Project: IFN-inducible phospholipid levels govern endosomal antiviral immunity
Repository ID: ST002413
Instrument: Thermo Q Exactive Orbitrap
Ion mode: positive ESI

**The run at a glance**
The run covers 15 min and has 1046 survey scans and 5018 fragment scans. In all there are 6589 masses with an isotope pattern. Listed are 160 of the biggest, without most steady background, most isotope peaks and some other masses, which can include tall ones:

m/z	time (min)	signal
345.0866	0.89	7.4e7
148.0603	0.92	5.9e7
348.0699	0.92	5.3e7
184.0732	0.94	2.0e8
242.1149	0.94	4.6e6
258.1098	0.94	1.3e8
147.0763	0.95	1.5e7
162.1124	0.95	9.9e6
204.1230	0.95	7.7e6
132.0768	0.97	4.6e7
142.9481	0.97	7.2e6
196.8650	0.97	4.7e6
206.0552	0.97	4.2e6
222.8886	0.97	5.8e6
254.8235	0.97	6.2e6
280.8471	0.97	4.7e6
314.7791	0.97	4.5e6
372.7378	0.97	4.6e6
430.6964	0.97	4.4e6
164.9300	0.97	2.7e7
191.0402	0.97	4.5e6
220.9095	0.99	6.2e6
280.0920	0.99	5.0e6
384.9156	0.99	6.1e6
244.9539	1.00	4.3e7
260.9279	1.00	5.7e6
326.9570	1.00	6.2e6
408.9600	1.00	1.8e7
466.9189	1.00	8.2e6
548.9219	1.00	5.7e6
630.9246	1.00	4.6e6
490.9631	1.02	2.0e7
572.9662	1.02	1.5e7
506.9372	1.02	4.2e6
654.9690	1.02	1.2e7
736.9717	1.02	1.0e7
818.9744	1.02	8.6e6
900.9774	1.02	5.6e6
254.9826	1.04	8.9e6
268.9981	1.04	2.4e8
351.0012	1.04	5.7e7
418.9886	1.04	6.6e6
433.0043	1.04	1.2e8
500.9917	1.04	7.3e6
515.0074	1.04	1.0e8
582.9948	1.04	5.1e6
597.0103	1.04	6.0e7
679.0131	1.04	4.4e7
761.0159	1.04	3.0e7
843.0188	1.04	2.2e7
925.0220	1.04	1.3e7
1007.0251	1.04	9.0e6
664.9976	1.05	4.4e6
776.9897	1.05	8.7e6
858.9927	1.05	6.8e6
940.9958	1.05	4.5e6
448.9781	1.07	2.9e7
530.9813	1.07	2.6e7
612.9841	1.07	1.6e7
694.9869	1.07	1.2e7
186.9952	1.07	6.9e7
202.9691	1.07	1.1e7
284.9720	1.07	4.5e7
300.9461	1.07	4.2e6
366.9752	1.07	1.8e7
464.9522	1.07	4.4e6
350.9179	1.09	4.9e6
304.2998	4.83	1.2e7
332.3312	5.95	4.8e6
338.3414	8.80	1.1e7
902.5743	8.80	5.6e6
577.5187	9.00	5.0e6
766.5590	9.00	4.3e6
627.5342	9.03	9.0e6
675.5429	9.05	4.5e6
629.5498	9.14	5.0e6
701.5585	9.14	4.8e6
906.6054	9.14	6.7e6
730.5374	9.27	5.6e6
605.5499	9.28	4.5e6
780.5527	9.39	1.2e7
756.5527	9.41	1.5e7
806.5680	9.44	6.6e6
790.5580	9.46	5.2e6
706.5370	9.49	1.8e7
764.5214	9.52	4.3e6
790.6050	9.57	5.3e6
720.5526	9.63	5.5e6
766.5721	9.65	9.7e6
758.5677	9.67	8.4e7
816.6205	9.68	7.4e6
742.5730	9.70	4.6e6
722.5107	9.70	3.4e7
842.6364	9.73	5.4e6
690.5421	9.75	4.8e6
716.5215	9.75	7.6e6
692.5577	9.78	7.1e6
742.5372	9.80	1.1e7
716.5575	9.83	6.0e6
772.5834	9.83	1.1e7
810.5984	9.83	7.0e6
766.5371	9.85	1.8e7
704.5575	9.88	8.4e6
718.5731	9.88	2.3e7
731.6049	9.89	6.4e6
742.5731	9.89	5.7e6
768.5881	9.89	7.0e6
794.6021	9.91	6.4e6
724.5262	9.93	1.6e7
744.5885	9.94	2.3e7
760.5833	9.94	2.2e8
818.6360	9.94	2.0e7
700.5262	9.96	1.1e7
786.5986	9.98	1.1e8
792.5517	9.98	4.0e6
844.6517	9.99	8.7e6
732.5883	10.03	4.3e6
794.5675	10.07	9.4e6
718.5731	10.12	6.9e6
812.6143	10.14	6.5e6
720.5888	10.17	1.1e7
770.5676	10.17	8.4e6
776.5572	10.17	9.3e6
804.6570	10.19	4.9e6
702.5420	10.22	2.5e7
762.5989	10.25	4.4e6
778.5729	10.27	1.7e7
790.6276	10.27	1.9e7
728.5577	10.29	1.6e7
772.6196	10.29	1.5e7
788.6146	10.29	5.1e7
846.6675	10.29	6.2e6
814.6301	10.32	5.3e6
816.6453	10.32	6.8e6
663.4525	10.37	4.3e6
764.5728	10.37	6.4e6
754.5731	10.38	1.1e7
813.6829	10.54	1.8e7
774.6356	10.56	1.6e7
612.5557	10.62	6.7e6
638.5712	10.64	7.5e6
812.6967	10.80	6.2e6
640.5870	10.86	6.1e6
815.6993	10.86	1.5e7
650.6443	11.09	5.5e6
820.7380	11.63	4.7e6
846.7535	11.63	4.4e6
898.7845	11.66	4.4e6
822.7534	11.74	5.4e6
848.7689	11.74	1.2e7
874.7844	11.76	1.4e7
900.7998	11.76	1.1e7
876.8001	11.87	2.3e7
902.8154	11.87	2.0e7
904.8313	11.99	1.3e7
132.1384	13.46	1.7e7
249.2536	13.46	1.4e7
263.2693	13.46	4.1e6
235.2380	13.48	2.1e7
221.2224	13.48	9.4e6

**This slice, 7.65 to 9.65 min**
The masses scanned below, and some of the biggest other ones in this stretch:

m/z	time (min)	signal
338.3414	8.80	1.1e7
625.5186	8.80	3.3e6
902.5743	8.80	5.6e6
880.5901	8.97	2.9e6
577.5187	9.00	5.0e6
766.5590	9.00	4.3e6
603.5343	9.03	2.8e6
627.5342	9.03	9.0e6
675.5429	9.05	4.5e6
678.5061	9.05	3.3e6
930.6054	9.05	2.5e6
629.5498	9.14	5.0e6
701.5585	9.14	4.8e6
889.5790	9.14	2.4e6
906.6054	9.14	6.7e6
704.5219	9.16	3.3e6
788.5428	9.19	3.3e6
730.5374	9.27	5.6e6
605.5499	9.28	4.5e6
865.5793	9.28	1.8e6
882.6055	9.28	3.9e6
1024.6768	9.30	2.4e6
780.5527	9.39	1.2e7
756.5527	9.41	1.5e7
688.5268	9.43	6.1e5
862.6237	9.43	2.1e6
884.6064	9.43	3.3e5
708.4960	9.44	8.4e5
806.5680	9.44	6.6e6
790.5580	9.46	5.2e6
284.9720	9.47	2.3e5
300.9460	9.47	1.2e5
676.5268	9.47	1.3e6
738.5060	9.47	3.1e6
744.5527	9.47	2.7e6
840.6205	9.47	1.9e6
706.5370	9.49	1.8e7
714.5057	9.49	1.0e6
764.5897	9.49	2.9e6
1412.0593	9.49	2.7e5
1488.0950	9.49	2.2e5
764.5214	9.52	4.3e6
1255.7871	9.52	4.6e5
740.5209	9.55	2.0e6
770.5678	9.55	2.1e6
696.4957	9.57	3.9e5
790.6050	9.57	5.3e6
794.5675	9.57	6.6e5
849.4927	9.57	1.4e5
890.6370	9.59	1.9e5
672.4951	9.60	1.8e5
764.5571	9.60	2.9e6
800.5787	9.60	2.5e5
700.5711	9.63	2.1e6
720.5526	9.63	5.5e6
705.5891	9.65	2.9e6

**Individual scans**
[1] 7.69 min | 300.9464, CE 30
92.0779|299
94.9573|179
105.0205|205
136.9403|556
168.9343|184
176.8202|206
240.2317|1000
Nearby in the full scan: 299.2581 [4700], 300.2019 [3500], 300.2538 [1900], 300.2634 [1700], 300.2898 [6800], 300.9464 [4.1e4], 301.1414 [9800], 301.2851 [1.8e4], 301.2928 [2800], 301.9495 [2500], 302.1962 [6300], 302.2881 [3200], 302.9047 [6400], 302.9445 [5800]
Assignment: Likely salt cluster ion: C4H9O8PNa2K+. A better scan would help confirm this. The spectrum may be mixed.

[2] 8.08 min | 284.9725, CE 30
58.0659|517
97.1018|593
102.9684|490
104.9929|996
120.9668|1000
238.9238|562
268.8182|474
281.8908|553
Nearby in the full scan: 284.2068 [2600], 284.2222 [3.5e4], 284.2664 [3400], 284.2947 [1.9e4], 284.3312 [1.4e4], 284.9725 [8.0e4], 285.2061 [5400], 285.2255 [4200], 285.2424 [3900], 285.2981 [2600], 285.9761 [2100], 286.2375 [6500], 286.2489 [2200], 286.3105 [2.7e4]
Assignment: Reads as inorganic or metal-containing ion. The spectrum may be mixed.

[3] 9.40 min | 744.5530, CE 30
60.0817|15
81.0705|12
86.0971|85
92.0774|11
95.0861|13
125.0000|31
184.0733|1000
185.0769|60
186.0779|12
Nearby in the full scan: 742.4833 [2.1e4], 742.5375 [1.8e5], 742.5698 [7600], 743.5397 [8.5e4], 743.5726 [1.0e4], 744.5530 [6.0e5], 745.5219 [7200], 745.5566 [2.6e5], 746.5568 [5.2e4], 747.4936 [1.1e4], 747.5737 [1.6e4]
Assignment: Composition C41H79NO8P+; not identified further. Class: Glycerophospholipids.
Annotated peaks:
- 86.0971 C5H12N+
- 184.0733 C5H15NO4P+

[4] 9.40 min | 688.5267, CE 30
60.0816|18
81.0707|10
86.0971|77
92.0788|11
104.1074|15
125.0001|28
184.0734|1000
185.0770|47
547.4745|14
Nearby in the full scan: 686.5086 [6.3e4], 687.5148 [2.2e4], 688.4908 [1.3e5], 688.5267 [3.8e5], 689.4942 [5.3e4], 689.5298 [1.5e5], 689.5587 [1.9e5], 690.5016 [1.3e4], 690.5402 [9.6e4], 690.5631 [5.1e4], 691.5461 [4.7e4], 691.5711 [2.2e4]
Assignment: Level 3: PC O-30:2 | C38H74NO7P | [M+H]+.
Annotated peaks:
- 86.0971 C5H12N+
- 184.0734 C5H15NO4P+

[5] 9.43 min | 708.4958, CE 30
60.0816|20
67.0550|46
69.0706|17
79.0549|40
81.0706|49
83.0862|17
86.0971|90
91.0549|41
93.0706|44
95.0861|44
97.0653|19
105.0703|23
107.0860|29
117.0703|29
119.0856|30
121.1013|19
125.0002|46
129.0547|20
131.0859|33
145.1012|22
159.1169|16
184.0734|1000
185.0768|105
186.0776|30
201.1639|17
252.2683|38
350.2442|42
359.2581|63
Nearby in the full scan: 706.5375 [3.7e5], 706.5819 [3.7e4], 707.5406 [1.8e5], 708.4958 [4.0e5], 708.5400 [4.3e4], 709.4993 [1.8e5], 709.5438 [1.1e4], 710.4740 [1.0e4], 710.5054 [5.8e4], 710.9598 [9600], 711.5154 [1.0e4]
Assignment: ether phosphatidylcholine; PC O-32:6; C40H70NO7P; [M+H]+. Only the total of carbons and double bonds is known.
Annotated peaks:
- 67.0550 C5H7+
- 79.0549 C6H7+
- 81.0706 C6H9+
- 86.0971 C5H12N+
- 91.0549 C7H7+
- 93.0706 C7H9+
- 95.0861 C7H11+
- 125.0002 C2H6O4P+
- 184.0734 C5H15NO4P+
- 359.2581 C23H35O3+

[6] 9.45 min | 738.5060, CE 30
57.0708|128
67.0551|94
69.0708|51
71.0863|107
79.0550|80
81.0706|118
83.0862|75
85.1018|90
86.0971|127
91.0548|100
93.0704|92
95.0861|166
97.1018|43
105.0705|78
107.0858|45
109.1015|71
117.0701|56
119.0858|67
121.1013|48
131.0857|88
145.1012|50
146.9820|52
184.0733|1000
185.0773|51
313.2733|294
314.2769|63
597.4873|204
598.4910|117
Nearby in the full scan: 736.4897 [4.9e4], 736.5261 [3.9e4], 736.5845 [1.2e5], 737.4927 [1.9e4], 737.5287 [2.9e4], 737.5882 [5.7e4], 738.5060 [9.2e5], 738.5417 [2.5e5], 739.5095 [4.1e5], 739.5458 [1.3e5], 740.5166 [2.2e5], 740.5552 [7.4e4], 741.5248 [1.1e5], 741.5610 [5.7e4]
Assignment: Composition C41H73NO8P+; not identified further. Class: Glycerophospholipids.
Annotated peaks:
- 57.0708 C4H9+
- 67.0551 C5H7+
- 69.0708 C5H9+
- 71.0863 C5H11+
- 79.0550 C6H7+
- 81.0706 C6H9+
- 83.0862 C6H11+
- 85.1018 C6H13+
- 86.0971 C5H12N+
- 91.0548 C7H7+
- 93.0704 C7H9+
- 95.0861 C7H11+
- 97.1018 C7H13+
- 105.0705 C8H9+
- 107.0858 C8H11+
- 109.1015 C8H13+
- 117.0701 C9H9+
- 119.0858 C9H11+
- 121.1013 C9H13+
- 131.0857 C10H11+
- 145.1012 C11H13+
- 184.0733 C5H15NO4P+

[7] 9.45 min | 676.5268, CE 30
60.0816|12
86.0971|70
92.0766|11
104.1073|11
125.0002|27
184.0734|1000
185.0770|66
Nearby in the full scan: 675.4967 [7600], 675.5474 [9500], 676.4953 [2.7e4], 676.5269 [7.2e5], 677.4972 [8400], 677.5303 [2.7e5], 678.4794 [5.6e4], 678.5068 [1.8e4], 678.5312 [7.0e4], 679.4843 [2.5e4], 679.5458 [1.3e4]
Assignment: [M+H]+ of PC O-29:1, C37H74NO7P (rule-based lipid annotation). Sum composition; the individual chains are not resolved.
Annotated peaks:
- 86.0971 C5H12N+
- 184.0734 C5H15NO4P+

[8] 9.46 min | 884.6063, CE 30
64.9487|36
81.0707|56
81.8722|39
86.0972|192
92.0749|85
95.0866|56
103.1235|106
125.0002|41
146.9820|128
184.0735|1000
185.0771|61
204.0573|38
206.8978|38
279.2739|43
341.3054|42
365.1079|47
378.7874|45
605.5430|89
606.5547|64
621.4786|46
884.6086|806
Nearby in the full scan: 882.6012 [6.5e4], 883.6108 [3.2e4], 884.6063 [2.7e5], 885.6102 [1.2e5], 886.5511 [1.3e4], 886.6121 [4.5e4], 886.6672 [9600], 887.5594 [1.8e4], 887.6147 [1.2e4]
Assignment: Fragments with one fitting formula: 103.1235 C5H15N2+, 95.0866 C7H11+, 86.0972 C5H12N+, 81.0707 C6H9+.

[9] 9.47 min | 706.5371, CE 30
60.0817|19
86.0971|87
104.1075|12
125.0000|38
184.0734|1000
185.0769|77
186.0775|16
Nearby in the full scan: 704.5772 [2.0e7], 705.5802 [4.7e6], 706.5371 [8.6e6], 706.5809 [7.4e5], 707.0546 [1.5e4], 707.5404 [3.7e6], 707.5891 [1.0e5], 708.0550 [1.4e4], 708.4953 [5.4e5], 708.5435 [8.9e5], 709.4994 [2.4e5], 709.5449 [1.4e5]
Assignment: PC 30:0, C38H76NO8P, [M+H]+; phosphatidylcholine by its class-specific fragments.
Annotated peaks:
- 86.0971 C5H12N+
- 184.0734 C5H15NO4P+

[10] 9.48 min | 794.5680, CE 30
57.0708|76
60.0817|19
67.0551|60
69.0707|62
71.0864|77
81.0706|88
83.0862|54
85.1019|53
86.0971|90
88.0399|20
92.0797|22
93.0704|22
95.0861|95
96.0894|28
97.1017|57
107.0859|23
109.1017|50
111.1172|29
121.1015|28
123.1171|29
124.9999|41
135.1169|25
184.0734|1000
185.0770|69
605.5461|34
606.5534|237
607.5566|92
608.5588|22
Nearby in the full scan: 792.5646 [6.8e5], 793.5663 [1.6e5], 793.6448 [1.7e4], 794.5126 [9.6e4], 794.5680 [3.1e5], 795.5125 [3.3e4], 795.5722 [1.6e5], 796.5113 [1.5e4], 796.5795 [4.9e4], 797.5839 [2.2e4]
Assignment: Composition C45H81NO8P+; not identified further. Class: Glycerophospholipids.
Annotated peaks:
- 57.0708 C4H9+
- 67.0551 C5H7+
- 69.0707 C5H9+
- 71.0864 C5H11+
- 81.0706 C6H9+
- 83.0862 C6H11+
- 85.1019 C6H13+
- 86.0971 C5H12N+
- 95.0861 C7H11+
- 97.1017 C7H13+
- 109.1017 C8H13+
- 124.9999 C2H6O4P+
- 184.0734 C5H15NO4P+

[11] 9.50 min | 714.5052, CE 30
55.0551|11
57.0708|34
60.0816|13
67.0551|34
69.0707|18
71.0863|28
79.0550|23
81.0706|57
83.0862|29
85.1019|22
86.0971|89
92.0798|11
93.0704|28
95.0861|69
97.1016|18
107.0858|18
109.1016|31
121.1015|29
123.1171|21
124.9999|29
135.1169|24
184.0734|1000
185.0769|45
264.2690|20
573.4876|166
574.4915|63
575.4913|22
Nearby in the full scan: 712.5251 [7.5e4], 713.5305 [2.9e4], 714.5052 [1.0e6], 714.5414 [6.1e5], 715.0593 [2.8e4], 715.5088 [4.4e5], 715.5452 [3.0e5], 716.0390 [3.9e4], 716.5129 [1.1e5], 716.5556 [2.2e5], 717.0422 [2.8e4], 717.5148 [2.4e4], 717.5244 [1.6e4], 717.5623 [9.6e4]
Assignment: Best ion formula, uncertain: C37H74NNaO8P+. Another ion of the same compound would help confirm this.
Annotated peaks:
- 81.0706 C6H9+
- 86.0971 C5H12N+
- 95.0861 C7H11+
- 573.4876 C35H66NaO4+

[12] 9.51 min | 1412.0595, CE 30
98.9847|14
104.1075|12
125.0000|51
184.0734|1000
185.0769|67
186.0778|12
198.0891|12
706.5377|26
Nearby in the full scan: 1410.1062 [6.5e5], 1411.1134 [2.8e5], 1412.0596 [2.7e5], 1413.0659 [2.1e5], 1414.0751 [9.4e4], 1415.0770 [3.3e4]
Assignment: Best ion formula, uncertain: C76H153N2O16P2+.
Annotated peaks:
- 125.0000 C2H6O4P+
- 184.0734 C5H15NO4P+

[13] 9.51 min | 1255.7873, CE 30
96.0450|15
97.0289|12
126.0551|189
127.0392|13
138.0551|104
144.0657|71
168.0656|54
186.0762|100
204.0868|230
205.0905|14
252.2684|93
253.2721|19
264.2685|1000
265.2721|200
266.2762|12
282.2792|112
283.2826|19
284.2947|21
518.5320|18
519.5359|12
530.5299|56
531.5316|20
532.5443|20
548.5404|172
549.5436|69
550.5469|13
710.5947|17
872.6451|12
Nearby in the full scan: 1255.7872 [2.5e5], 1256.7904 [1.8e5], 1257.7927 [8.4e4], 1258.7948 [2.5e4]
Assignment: Tentatively GA1 d18:1/18:0, CCCCCCCCCCCCCC=CC(O)C(COC1OC(CO)C(OC2OC(CO)C(OC3OC(CO)C(O)C(OC4OC(CO)C(O)C(O)C4O)C3NC(C)=O)C(O)C2O)C(O)C1O)NC(=O)CCCCCCCCCCCCCCCCC or a related isomer (C62H114N2O23, [M+H]+). Class: Sphingolipids.
Annotated peaks:
- 126.0551 C6H8NO2+
- 138.0551 C7H8NO2+
- 144.0657 C6H10NO3+
- 168.0656 C8H10NO3+
- 186.0762 C8H12NO4+
- 204.0868 C8H14NO5+
- 252.2684 C17H34N+
- 264.2685 C18H34N+
- 282.2792 C18H36NO+

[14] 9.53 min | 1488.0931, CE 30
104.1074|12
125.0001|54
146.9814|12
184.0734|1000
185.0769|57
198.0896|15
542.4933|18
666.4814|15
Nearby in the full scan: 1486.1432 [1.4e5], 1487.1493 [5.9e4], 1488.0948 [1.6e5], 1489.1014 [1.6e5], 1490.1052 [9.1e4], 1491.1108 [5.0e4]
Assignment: Best ion formula, uncertain: C82H157N2O16P2+.
Annotated peaks:
- 125.0001 C2H6O4P+
- 184.0734 C5H15NO4P+

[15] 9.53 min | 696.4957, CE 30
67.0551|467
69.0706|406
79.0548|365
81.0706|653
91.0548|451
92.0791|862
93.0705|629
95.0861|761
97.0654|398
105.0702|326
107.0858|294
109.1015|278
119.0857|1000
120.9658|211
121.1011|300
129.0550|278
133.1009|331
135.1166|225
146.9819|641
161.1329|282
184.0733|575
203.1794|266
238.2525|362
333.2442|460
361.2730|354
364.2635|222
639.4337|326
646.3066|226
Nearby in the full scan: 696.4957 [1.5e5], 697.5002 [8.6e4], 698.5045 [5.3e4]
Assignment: Best ion formula, uncertain: C39H71NO7P+. Another ion of the same compound would help confirm this.
Annotated peaks:
- 67.0551 C5H7+
- 69.0706 C5H9+
- 79.0548 C6H7+
- 81.0706 C6H9+
- 91.0548 C7H7+
- 93.0705 C7H9+
- 95.0861 C7H11+
- 97.0654 C6H9O+
- 105.0702 C8H9+
- 107.0858 C8H11+
- 109.1015 C8H13+
- 119.0857 C9H11+
- 121.1011 C9H13+
- 129.0550 C6H9O3+
- 133.1009 C10H13+
- 135.1166 C10H15+
- 161.1329 C12H17+
- 184.0733 C5H15NO4P+
- 203.1794 C15H23+
- 333.2442 C21H33O3+

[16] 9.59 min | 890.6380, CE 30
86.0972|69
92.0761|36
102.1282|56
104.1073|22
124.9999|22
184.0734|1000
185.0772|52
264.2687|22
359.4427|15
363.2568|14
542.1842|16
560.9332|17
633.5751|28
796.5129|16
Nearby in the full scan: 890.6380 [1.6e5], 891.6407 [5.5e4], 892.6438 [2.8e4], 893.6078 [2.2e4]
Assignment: Fragments with one fitting formula: 102.1282 C6H16N+, 86.0972 C5H12N+.

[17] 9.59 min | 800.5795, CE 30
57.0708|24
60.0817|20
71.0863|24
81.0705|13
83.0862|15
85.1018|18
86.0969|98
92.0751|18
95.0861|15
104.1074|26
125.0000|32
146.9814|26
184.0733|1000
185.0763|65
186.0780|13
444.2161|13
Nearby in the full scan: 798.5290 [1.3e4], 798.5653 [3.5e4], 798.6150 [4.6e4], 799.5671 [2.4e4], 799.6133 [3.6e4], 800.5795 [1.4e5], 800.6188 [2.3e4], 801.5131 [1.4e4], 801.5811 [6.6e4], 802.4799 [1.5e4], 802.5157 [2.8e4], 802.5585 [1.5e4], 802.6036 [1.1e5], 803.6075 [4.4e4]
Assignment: Best ion formula, uncertain: C44H83NO9P+.
Annotated peaks:
- 86.0969 C5H12N+
- 184.0733 C5H15NO4P+

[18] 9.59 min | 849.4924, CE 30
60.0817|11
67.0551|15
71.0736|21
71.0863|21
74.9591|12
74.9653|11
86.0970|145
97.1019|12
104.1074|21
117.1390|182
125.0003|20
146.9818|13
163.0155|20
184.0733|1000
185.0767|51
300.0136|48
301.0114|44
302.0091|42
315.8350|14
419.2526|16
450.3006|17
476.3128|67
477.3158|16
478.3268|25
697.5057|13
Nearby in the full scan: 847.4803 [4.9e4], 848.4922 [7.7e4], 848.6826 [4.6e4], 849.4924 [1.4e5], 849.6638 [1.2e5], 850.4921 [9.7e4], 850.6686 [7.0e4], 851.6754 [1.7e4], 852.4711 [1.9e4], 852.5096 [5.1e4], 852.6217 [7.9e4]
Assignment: Fragments with one fitting formula: 117.1390 C6H17N2+, 86.0970 C5H12N+.

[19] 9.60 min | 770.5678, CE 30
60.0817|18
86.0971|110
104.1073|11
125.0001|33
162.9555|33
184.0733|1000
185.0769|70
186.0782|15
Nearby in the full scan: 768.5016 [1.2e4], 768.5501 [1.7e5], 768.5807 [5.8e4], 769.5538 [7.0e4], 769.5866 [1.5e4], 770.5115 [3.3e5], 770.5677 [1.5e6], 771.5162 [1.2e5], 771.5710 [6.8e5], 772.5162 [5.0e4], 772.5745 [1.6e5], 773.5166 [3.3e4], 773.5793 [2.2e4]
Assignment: Best ion formula, uncertain: C43H81NO8P+.
Annotated peaks:
- 86.0971 C5H12N+
- 184.0733 C5H15NO4P+

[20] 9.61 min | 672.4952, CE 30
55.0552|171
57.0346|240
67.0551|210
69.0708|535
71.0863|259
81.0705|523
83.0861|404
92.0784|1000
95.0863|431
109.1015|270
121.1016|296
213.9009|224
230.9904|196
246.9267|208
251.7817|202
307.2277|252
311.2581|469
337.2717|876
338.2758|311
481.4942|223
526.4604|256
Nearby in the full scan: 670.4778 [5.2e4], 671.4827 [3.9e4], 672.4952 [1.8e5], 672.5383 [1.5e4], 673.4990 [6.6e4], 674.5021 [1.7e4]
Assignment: Best ion formula, uncertain: C37H71NO7P+. Class: Glycerophospholipids.
Annotated peaks:
- 55.0552 C4H7+
- 57.0346 C3H5O+
- 67.0551 C5H7+
- 69.0708 C5H9+
- 71.0863 C5H11+
- 81.0705 C6H9+
- 83.0861 C6H11+
- 95.0863 C7H11+
- 109.1015 C8H13+
- 121.1016 C9H13+
- 307.2277 C19H31O3+
- 311.2581 C19H35O3+

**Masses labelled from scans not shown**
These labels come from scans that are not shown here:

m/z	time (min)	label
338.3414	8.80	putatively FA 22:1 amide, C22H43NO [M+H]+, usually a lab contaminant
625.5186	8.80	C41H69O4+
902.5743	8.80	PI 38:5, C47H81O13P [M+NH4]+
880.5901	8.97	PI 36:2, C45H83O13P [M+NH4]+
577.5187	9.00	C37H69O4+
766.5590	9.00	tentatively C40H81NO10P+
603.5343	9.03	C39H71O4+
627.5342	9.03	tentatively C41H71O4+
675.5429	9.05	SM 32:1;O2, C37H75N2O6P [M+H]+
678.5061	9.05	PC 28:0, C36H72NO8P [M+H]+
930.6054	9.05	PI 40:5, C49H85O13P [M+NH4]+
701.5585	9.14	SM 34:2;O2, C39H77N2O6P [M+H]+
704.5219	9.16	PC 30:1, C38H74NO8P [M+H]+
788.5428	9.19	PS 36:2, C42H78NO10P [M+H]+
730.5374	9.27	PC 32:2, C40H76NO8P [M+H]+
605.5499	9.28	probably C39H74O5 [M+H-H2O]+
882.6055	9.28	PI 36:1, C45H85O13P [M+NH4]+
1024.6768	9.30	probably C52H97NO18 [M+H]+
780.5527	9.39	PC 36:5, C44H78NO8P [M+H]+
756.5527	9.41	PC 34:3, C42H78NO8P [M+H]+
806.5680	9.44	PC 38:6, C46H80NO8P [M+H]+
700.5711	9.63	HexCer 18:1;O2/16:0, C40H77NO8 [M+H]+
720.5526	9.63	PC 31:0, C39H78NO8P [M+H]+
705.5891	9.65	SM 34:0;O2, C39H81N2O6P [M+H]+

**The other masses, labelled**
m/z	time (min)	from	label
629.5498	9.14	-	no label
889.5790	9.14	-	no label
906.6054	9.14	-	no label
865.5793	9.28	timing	probably [M+H]+ of the molecule that gives 882.6055 (PI 36:1)
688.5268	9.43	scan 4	PC O-30:2, C38H74NO7P [M+H]+
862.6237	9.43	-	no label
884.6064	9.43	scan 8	no label
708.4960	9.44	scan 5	PC O-32:6, C40H70NO7P [M+H]+
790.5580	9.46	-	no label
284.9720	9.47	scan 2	probably an inorganic or metal-containing ion
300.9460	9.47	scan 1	probably a salt cluster ion
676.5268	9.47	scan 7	PC O-29:1, C37H74NO7P [M+H]+
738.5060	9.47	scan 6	C41H73NO8P+
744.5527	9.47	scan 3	C41H79NO8P+
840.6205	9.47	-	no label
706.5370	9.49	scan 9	PC 30:0, C38H76NO8P [M+H]+
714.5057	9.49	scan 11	tentatively C37H74NNaO8P+
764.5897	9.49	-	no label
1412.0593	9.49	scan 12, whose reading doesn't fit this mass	no label
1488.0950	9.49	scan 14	tentatively C82H157N2O16P2+
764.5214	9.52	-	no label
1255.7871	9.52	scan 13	tentatively GA1 d18:1/18:0 or an isomer, C62H114N2O23 [M+H]+
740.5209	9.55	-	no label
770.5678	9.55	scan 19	tentatively C43H81NO8P+
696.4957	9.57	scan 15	tentatively C39H71NO7P+
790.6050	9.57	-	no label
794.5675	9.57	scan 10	C45H81NO8P+
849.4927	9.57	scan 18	no label
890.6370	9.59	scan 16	no label
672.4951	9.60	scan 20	tentatively C37H71NO7P+
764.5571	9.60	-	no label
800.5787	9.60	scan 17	tentatively C44H83NO9P+

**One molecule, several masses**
- At 9.28 min, 2 masses probably come from one molecule, PI 36:1 (C45H85O13P): 882.6055 [M+NH4]+ and 865.5793 [M+H]+.